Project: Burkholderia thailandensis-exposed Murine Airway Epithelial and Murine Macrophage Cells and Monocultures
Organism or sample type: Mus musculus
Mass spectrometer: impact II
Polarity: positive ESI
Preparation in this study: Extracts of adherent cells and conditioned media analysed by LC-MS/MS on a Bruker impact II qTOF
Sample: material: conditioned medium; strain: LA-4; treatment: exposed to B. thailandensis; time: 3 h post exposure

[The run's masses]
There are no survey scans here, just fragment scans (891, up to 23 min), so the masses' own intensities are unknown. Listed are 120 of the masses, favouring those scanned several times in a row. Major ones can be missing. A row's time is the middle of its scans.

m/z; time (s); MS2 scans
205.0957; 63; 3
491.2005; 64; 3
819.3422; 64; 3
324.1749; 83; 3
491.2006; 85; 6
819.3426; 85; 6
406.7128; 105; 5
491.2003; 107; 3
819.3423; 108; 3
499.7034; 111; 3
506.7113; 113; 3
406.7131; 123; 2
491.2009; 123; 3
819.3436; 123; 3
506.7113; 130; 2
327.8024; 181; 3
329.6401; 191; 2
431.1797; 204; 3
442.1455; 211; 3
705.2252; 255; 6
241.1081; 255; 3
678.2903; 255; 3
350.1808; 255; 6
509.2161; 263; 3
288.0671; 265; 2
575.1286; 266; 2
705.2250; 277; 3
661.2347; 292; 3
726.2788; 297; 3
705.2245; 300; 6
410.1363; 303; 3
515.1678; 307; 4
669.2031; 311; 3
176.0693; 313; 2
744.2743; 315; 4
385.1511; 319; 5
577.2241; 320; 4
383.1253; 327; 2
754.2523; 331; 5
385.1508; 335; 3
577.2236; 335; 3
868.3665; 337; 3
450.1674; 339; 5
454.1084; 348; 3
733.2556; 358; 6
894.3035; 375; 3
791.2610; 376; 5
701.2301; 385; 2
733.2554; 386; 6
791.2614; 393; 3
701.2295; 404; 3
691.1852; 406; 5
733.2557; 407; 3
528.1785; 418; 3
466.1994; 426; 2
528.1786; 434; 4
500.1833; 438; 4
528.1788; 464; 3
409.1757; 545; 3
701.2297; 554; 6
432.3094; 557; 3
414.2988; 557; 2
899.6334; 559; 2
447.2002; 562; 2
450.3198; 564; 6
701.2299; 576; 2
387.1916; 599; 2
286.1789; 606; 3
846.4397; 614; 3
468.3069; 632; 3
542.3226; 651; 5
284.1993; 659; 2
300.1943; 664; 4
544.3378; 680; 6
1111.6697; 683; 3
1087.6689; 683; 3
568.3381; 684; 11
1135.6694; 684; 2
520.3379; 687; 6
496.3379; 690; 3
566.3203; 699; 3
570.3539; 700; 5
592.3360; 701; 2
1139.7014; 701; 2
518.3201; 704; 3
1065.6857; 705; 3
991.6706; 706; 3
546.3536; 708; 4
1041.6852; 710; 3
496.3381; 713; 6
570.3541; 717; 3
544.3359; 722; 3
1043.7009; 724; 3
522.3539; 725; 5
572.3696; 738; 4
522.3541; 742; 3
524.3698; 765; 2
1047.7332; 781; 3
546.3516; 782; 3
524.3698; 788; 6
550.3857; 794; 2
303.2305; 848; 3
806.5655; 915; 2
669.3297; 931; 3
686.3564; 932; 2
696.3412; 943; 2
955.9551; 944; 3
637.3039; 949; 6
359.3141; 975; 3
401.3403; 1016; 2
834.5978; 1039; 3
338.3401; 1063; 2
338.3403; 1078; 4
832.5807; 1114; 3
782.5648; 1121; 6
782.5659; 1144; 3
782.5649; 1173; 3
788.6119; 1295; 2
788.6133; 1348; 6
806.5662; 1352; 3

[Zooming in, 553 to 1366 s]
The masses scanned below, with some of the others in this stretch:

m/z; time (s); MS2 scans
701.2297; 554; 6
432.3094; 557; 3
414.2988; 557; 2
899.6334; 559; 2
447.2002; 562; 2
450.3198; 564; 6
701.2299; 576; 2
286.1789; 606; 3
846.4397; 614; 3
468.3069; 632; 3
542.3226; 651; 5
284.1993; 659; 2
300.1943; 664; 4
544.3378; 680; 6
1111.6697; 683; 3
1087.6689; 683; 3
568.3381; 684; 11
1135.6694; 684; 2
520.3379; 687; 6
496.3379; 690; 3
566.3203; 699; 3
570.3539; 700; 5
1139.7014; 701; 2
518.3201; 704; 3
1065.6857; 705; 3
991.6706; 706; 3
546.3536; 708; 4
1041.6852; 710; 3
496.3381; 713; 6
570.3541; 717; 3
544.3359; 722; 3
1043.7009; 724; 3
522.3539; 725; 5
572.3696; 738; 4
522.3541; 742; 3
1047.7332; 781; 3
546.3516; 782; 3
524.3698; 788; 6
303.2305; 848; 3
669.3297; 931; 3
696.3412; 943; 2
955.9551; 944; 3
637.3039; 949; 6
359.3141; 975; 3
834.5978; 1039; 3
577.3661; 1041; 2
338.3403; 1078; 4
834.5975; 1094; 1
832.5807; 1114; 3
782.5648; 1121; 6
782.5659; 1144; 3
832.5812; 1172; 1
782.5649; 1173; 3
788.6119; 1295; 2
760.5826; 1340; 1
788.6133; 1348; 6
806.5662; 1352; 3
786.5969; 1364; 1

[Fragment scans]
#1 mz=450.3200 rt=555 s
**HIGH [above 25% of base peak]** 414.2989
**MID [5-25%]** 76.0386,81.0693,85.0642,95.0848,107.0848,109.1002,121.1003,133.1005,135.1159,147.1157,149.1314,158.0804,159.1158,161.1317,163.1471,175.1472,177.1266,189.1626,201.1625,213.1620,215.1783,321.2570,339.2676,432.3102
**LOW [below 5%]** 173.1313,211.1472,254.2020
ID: Neutral formula C26H43NO5 ([M+H]+); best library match Glycoursodeoxycholic acid, SMILES CC(CCC(=O)NCC(=O)O)C1CCC2C3C(O)CC4CC(O)CCC4(C)C3CCC12C. Could also be glycodeoxycholic acid (CC(CCC(=O)NCC(=O)O)C1CCC2C3CCC4CC(O)CCC4(C)C3CC(O)C12C).
Annotated peaks: 76.0386 C2H6NO2+ | 81.0693 C6H9+ | 85.0642 C5H9O+ | 95.0848 C7H11+ | 107.0848 C8H11+ | 109.1002 C8H13+ | 121.1003 C9H13+ | 133.1005 C10H13+ | 135.1159 C10H15+ | 147.1157 C11H15+ | 149.1314 C11H17+ | 158.0804 C7H12NO3+ | 159.1158 C12H15+ | 161.1317 C12H17+ | 163.1471 C12H19+ | 173.1313 C13H17+ | 175.1472 C13H19+ | 177.1266 C12H17O+ | 189.1626 C14H21+ | 201.1625 C15H21+ | 211.1472 C16H19+ | 213.1620 C16H21+ | 215.1783 C16H23+ | 321.2570 C24H33+ | 339.2676 C24H35O+ | 414.2989 C26H40NO3+

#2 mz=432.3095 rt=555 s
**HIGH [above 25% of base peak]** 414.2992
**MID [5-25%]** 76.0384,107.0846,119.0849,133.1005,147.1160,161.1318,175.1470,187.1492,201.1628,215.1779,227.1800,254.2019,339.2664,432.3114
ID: Composition C26H42NO4+; not identified further. Possibly formed in the source.
Annotated peaks: 76.0384 C2H6NO2+ | 107.0846 C8H11+ | 119.0849 C9H11+ | 133.1005 C10H13+ | 147.1160 C11H15+ | 161.1318 C12H17+ | 175.1470 C13H19+ | 201.1628 C15H21+ | 215.1779 C16H23+ | 339.2664 C24H35O+ | 414.2992 C26H40NO3+ | 432.3114 precursor

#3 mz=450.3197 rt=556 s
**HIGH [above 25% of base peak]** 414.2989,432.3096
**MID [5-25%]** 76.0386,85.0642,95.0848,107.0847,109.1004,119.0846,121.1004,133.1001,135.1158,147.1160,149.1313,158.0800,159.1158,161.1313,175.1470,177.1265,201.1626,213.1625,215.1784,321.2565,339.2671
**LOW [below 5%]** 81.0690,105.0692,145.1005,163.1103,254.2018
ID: Glycoursodeoxycholic acid, C26H43NO5, [M+H]+, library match (level 2). SMILES CC(CCC(=O)NCC(=O)O)C1CCC2C3C(O)CC4CC(O)CCC4(C)C3CCC12C Could also be glycodeoxycholic acid (CC(CCC(=O)NCC(=O)O)C1CCC2C3CCC4CC(O)CCC4(C)C3CC(O)C12C).
Annotated peaks: 76.0386 C2H6NO2+ | 81.0690 C6H9+ | 85.0642 C5H9O+ | 95.0848 C7H11+ | 105.0692 C8H9+ | 107.0847 C8H11+ | 109.1004 C8H13+ | 119.0846 C9H11+ | 121.1004 C9H13+ | 133.1001 C10H13+ | 135.1158 C10H15+ | 145.1005 C11H13+ | 147.1160 C11H15+ | 149.1313 C11H17+ | 158.0800 C7H12NO3+ | 159.1158 C12H15+ | 161.1313 C12H17+ | 163.1103 C11H15O+ | 175.1470 C13H19+ | 177.1265 C12H17O+ | 201.1626 C15H21+ | 213.1625 C16H21+ | 215.1784 C16H23+ | 321.2565 C24H33+ | 339.2671 C24H35O+ | 414.2989 C26H40NO3+ | 432.3096 C26H42NO4+

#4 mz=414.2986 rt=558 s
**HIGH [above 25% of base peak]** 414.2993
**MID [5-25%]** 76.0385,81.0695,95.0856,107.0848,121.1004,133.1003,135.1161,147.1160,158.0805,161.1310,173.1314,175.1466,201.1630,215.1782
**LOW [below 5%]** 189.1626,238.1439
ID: Composition C26H40NO3+; not identified further. Class: Steroids and steroid derivatives. Possibly formed in the source.
Annotated peaks: 76.0385 C2H6NO2+ | 81.0695 C6H9+ | 95.0856 C7H11+ | 107.0848 C8H11+ | 121.1004 C9H13+ | 133.1003 C10H13+ | 135.1161 C10H15+ | 147.1160 C11H15+ | 158.0805 C7H12NO3+ | 161.1310 C12H17+ | 173.1314 C13H17+ | 175.1466 C13H19+ | 189.1626 C14H21+ | 201.1630 C15H21+ | 215.1782 C16H23+ | 414.2993 precursor

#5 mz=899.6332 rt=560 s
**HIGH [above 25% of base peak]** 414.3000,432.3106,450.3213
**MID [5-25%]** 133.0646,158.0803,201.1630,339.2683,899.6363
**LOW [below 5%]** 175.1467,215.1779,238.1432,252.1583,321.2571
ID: Elutes with scan 1, and together they fit one molecule, C26H43NO5, as [M+H]+ there and [2M+H]+ here. That would make the ion C52H87N2O10+.
Annotated peaks: 133.0646 C9H9O+ | 158.0803 C7H12NO3+ | 201.1630 C15H21+ | 321.2571 C24H33+ | 414.3000 C29H38N2+• | 432.3106 C29H40N2O+• | 450.3213 C29H42N2O2+• | 899.6363 precursor

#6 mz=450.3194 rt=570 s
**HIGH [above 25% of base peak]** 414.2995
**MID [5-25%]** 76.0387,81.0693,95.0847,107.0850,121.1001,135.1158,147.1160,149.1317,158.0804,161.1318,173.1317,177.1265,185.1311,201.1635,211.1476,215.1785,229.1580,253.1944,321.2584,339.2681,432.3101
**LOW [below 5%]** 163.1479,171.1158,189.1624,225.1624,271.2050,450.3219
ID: Tentative: Glycoursodeoxycholic acid (C26H43NO5, [M+H]+), CC(CCC(=O)NCC(=O)O)C1CCC2C3C(O)CC4CC(O)CCC4(C)C3CCC12C, or a close isomer. Alternative with the same formula: glycodeoxycholic acid (CC(CCC(=O)NCC(=O)O)C1CCC2C3CCC4CC(O)CCC4(C)C3CC(O)C12C).
Annotated peaks: 76.0387 C2H6NO2+ | 81.0693 C6H9+ | 95.0847 C7H11+ | 107.0850 C8H11+ | 121.1001 C9H13+ | 135.1158 C10H15+ | 147.1160 C11H15+ | 149.1317 C11H17+ | 158.0804 C7H12NO3+ | 161.1318 C12H17+ | 163.1479 C12H19+ | 173.1317 C13H17+ | 177.1265 C12H17O+ | 185.1311 C14H17+ | 189.1624 C14H21+ | 201.1635 C15H21+ | 211.1476 C16H19+ | 215.1785 C16H23+ | 229.1580 C16H21O+ | 414.2995 C26H40NO3+ | 450.3219 precursor

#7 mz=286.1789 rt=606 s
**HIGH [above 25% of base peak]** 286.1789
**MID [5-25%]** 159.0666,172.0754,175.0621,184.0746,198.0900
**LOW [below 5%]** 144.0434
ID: Level 4: C18H23NO2 | [M+H]+.
Annotated peaks: 144.0434 C9H6NO+ | 159.0666 C10H9NO+• | 172.0754 C11H10NO+ | 175.0621 C10H9NO2+• | 184.0746 C12H10NO+ | 198.0900 C13H12NO+ | 286.1789 precursor

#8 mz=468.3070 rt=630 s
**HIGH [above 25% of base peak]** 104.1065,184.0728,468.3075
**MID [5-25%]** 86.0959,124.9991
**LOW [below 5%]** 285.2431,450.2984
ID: [M+H]+ of LPC 14:0, C22H46NO7P (rule-based lipid annotation).
Annotated peaks: 86.0959 C5H12N+ | 104.1065 C5H14NO+ | 124.9991 C2H6O4P+ | 184.0728 C5H15NO4P+ | 468.3075 precursor

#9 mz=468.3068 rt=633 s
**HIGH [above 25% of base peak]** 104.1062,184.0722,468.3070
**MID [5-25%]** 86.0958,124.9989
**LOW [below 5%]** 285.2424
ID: [M+H]+ of LPC 14:0, C22H46NO7P (rule-based lipid annotation).
Annotated peaks: 86.0958 C5H12N+ | 104.1062 C5H14NO+ | 124.9989 C2H6O4P+ | 184.0722 C5H15NO4P+ | 468.3070 precursor

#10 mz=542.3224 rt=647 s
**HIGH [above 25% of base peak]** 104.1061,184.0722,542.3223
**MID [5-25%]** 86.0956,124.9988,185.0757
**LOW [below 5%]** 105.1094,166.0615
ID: LPC 20:5, C28H48NO7P, [M+H]+; lysophosphatidylcholine by its class-specific fragments.
Annotated peaks: 86.0956 C5H12N+ | 104.1061 C5H14NO+ | 124.9988 C2H6O4P+ | 166.0615 C5H13NO3P+ | 184.0722 C5H15NO4P+ | 542.3223 precursor

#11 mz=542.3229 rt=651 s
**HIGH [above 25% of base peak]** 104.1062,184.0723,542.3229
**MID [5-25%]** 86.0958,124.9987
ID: LPC 20:5, C28H48NO7P, [M+H]+; lysophosphatidylcholine by its class-specific fragments.
Annotated peaks: 86.0958 C5H12N+ | 104.1062 C5H14NO+ | 124.9987 C2H6O4P+ | 184.0723 C5H15NO4P+ | 542.3229 precursor

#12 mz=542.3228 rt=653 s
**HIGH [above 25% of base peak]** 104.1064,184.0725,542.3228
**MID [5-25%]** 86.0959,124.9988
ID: Level 3: LPC 20:5 | C28H48NO7P | [M+H]+. The chain is known only by its carbons and double bonds.
Annotated peaks: 86.0959 C5H12N+ | 104.1064 C5H14NO+ | 124.9988 C2H6O4P+ | 184.0725 C5H15NO4P+ | 542.3228 precursor

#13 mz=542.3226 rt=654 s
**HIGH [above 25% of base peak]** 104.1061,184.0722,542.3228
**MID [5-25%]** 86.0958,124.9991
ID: [M+H]+ of LPC 20:5, C28H48NO7P (rule-based lipid annotation).
Annotated peaks: 86.0958 C5H12N+ | 104.1061 C5H14NO+ | 124.9991 C2H6O4P+ | 184.0722 C5H15NO4P+ | 542.3228 precursor

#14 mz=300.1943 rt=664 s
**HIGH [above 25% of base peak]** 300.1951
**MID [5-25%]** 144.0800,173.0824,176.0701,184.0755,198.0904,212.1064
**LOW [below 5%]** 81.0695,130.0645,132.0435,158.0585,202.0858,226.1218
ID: [M+H]+ of C19H25NO2; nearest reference CCCCCCC=CCc1c(C)c(O)c2ccccc2[n+]1[O-], or a close isomer.
Annotated peaks: 130.0645 C9H8N+ | 132.0435 C8H6NO+ | 144.0800 C10H10N+ | 158.0585 C10H8NO+ | 173.0824 C11H11NO+• | 176.0701 C10H10NO2+ | 198.0904 C13H12NO+ | 202.0858 C12H12NO2+ | 212.1064 C14H14NO+ | 226.1218 C15H16NO+ | 300.1951 precursor

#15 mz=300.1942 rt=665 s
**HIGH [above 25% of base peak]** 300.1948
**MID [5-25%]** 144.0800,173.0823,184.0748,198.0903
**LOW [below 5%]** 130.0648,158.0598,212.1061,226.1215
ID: C19H26NO2+ fits the precursor's mass; [M+H]+ of C19H25NO2. Structure not assigned.
Annotated peaks: 130.0648 C9H8N+ | 144.0800 C10H10N+ | 158.0598 C10H8NO+ | 173.0823 C11H11NO+• | 184.0748 C12H10NO+ | 198.0903 C13H12NO+ | 212.1061 C14H14NO+ | 226.1215 C15H16NO+ | 300.1948 precursor

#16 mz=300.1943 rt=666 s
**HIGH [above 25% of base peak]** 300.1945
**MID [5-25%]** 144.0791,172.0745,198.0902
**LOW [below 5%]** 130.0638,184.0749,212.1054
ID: Formula C19H25NO2 ([M+H]+), rings plus double bonds: 8. No structure assigned.
Annotated peaks: 130.0638 C9H8N+ | 144.0791 C10H10N+ | 172.0745 C11H10NO+ | 184.0749 C12H10NO+ | 198.0902 C13H12NO+ | 212.1054 C14H14NO+ | 300.1945 precursor

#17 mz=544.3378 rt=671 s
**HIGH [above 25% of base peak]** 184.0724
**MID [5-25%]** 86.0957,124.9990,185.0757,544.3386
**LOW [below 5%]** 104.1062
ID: Lipid: LPC 20:4 (C28H50NO7P, [M+H]+).
Annotated peaks: 86.0957 C5H12N+ | 124.9990 C2H6O4P+ | 184.0724 C5H15NO4P+ | 544.3386 precursor

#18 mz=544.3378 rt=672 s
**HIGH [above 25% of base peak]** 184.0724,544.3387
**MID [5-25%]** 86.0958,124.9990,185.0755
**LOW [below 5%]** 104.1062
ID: Fragments are those of a lysophosphatidylcholine. Mass fits LPC 20:4, C28H50NO7P, as [M+H]+.
Annotated peaks: 86.0958 C5H12N+ | 124.9990 C2H6O4P+ | 184.0724 C5H15NO4P+ | 544.3387 precursor

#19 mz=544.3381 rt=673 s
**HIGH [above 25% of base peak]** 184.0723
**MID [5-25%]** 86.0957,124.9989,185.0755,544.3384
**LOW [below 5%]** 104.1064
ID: Fragments are those of a lysophosphatidylcholine. Mass fits LPC 20:4, C28H50NO7P, as [M+H]+. The chain is known only by its carbons and double bonds.
Annotated peaks: 86.0957 C5H12N+ | 124.9989 C2H6O4P+ | 184.0723 C5H15NO4P+ | 544.3384 precursor

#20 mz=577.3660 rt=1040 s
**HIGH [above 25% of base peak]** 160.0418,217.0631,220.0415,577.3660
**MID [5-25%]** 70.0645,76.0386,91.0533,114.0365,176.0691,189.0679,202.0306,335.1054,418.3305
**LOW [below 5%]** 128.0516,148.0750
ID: Likely formula C32H52N2O5S ([M+H]+, ion C32H53N2O5S+).
Ranked candidates for C32H52N2O5S [M+H]+: CCCCCCCCCCCCCCCCOC(=O)C(NC(=O)Cc1ccccc1)C1NC(C(=O)O)C(C)(C)S1 (in silico) 0.22 | not listed 0.78
Annotated peaks: 70.0645 C4H8N+ | 76.0386 C2H6NO2+ | 91.0533 C7H7+ | 114.0365 C5H8NS+ | 148.0750 C9H10NO+ | 160.0418 C6H10NO2S+ | 176.0691 C10H10NO2+ | 202.0306 C11H8NOS+ | 220.0415 C11H10NO2S+ | 335.1054 C16H19N2O4S+ | 577.3660 precursor

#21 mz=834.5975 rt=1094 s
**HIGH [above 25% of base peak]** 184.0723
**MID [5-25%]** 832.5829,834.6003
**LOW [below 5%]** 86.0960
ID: Likely formula C48H84NO8P ([M+H]+, ion C48H85NO8P+). Class: Glycerophospholipids.
Annotated peaks: 86.0960 C5H12N+ | 184.0723 C5H15NO4P+ | 834.6003 precursor

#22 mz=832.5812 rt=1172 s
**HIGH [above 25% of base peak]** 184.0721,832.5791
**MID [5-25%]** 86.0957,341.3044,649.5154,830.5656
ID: Fragments are those of a phosphatidylcholine. Mass fits PC 40:7, C48H82NO8P, as [M+H]+. Only the total of carbons and double bonds is known.
Annotated peaks: 86.0957 C5H12N+ | 184.0721 C5H15NO4P+ | 341.3044 C21H41O3+ | 832.5791 precursor

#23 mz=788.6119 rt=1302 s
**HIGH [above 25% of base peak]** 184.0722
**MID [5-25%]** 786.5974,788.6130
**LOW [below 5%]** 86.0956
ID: Likely formula C44H86NO8P ([M+H]+, ion C44H87NO8P+). Class: Glycerophospholipids.
Annotated peaks: 86.0956 C5H12N+ | 184.0722 C5H15NO4P+ | 788.6130 precursor

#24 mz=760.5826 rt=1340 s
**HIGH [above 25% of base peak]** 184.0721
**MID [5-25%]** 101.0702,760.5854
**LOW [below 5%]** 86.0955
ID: Likely formula C42H82NO8P ([M+H]+, ion C42H83NO8P+). Class: Glycerophospholipids.
Annotated peaks: 86.0955 C5H12N+ | 184.0721 C5H15NO4P+ | 760.5854 precursor

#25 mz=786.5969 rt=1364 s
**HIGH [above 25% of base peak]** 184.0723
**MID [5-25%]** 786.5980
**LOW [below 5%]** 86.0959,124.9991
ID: Composition C44H85NO8P+; not identified further. Class: Glycerophospholipids.
Annotated peaks: 184.0723 C5H15NO4P+ | 786.5980 precursor

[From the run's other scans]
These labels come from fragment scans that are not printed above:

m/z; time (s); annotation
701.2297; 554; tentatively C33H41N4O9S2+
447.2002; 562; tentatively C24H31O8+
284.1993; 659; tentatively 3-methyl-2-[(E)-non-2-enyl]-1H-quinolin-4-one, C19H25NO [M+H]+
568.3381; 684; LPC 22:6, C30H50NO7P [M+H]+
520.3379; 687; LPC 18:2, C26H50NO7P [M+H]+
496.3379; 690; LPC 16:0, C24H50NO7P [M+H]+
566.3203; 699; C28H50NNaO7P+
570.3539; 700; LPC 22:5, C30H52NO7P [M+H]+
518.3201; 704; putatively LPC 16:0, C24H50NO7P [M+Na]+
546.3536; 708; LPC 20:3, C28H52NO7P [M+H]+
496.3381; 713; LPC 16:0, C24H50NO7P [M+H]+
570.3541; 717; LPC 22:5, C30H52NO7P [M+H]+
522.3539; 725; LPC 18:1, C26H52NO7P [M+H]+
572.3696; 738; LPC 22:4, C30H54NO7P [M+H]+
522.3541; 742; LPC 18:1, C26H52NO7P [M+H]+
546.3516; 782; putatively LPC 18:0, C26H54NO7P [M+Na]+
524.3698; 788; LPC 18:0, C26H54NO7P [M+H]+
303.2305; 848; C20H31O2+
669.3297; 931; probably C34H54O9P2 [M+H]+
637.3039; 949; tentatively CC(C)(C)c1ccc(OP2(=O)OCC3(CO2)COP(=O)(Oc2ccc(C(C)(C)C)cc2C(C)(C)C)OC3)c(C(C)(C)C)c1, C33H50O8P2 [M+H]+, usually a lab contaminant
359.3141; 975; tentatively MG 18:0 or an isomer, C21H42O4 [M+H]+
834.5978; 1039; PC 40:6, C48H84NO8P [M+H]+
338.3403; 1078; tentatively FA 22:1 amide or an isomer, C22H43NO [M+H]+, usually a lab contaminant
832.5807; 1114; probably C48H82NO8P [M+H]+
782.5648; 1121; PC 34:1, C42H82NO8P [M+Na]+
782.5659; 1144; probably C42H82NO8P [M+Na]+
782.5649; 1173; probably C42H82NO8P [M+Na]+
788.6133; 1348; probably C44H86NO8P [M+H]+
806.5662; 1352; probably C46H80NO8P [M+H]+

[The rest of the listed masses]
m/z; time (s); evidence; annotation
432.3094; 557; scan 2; C26H42NO4+
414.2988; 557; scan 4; C26H40NO3+
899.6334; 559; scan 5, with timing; probably [2M+H]+ of the molecule that gives 450.3198 (putatively Glycoursodeoxycholic acid or an isomer)
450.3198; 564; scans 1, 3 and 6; putatively Glycoursodeoxycholic acid or an isomer, C26H43NO5 [M+H]+
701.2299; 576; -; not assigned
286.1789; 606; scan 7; probably C18H23NO2 [M+H]+
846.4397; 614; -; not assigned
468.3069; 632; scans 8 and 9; LPC 14:0, C22H46NO7P [M+H]+
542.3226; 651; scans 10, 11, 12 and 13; LPC 20:5, C28H48NO7P [M+H]+
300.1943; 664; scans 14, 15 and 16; tentatively CCCCCCC=CCc1c(C)c(O)c2ccccc2[n+]1[O-] or an isomer, C19H25NO2 [M+H]+
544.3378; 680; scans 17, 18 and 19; LPC 20:4, C28H50NO7P [M+H]+
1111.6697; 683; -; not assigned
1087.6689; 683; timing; probably [2M+H]+ of the molecule that gives 544.3378 (LPC 20:4)
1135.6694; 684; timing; probably [2M+H]+ of the molecule that gives 568.3381 (LPC 22:6)
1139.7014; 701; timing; probably [2M+H]+ of the molecule that gives 570.3539 (LPC 22:5)
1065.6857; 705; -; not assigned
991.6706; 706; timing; probably [2M+H]+ of the molecule that gives 518.3201 (putatively LPC 16:0)
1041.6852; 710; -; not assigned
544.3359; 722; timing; probably [M+Na]+ of the molecule that gives 522.3539 (LPC 18:1)
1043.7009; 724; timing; probably [2M+H]+ of the molecule that gives 522.3539 (LPC 18:1)
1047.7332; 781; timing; probably [2M+H]+ of the molecule that gives 546.3516 (putatively LPC 18:0)
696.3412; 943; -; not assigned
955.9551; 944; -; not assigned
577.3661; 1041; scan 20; probably C32H52N2O5S [M+H]+
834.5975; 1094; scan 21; probably C48H84NO8P [M+H]+
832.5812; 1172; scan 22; PC 40:7, C48H82NO8P [M+H]+
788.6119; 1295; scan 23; probably C44H86NO8P [M+H]+
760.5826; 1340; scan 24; probably C42H82NO8P [M+H]+
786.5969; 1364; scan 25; C44H85NO8P+

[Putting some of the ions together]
- At 564 s, 2 masses probably come from one molecule, putatively Glycoursodeoxycholic acid or an isomer (C26H43NO5): 450.3198 [M+H]+ and 899.6334 [2M+H]+.
- At 680 s, 2 masses probably come from one molecule, LPC 20:4 (C28H50NO7P): 544.3378 [M+H]+ and 1087.6689 [2M+H]+.
- At 684 s, 2 masses probably come from one molecule, LPC 22:6 (C30H50NO7P): 568.3381 [M+H]+ and 1135.6694 [2M+H]+.
- At 700 s, 2 masses probably come from one molecule, LPC 22:5 (C30H52NO7P): 570.3539 [M+H]+ and 1139.7014 [2M+H]+.
- At 704 s, 2 masses probably come from one molecule, putatively LPC 16:0 (C24H50NO7P): 518.3201 [M+Na]+ and 991.6706 [2M+H]+.
- At 725 s, 3 masses probably come from one molecule, LPC 18:1 (C26H52NO7P): 522.3539 [M+H]+, 544.3359 [M+Na]+ and 1043.7009 [2M+H]+.
- At 782 s, 2 masses probably come from one molecule, putatively LPC 18:0 (C26H54NO7P): 546.3516 [M+Na]+ and 1047.7332 [2M+H]+.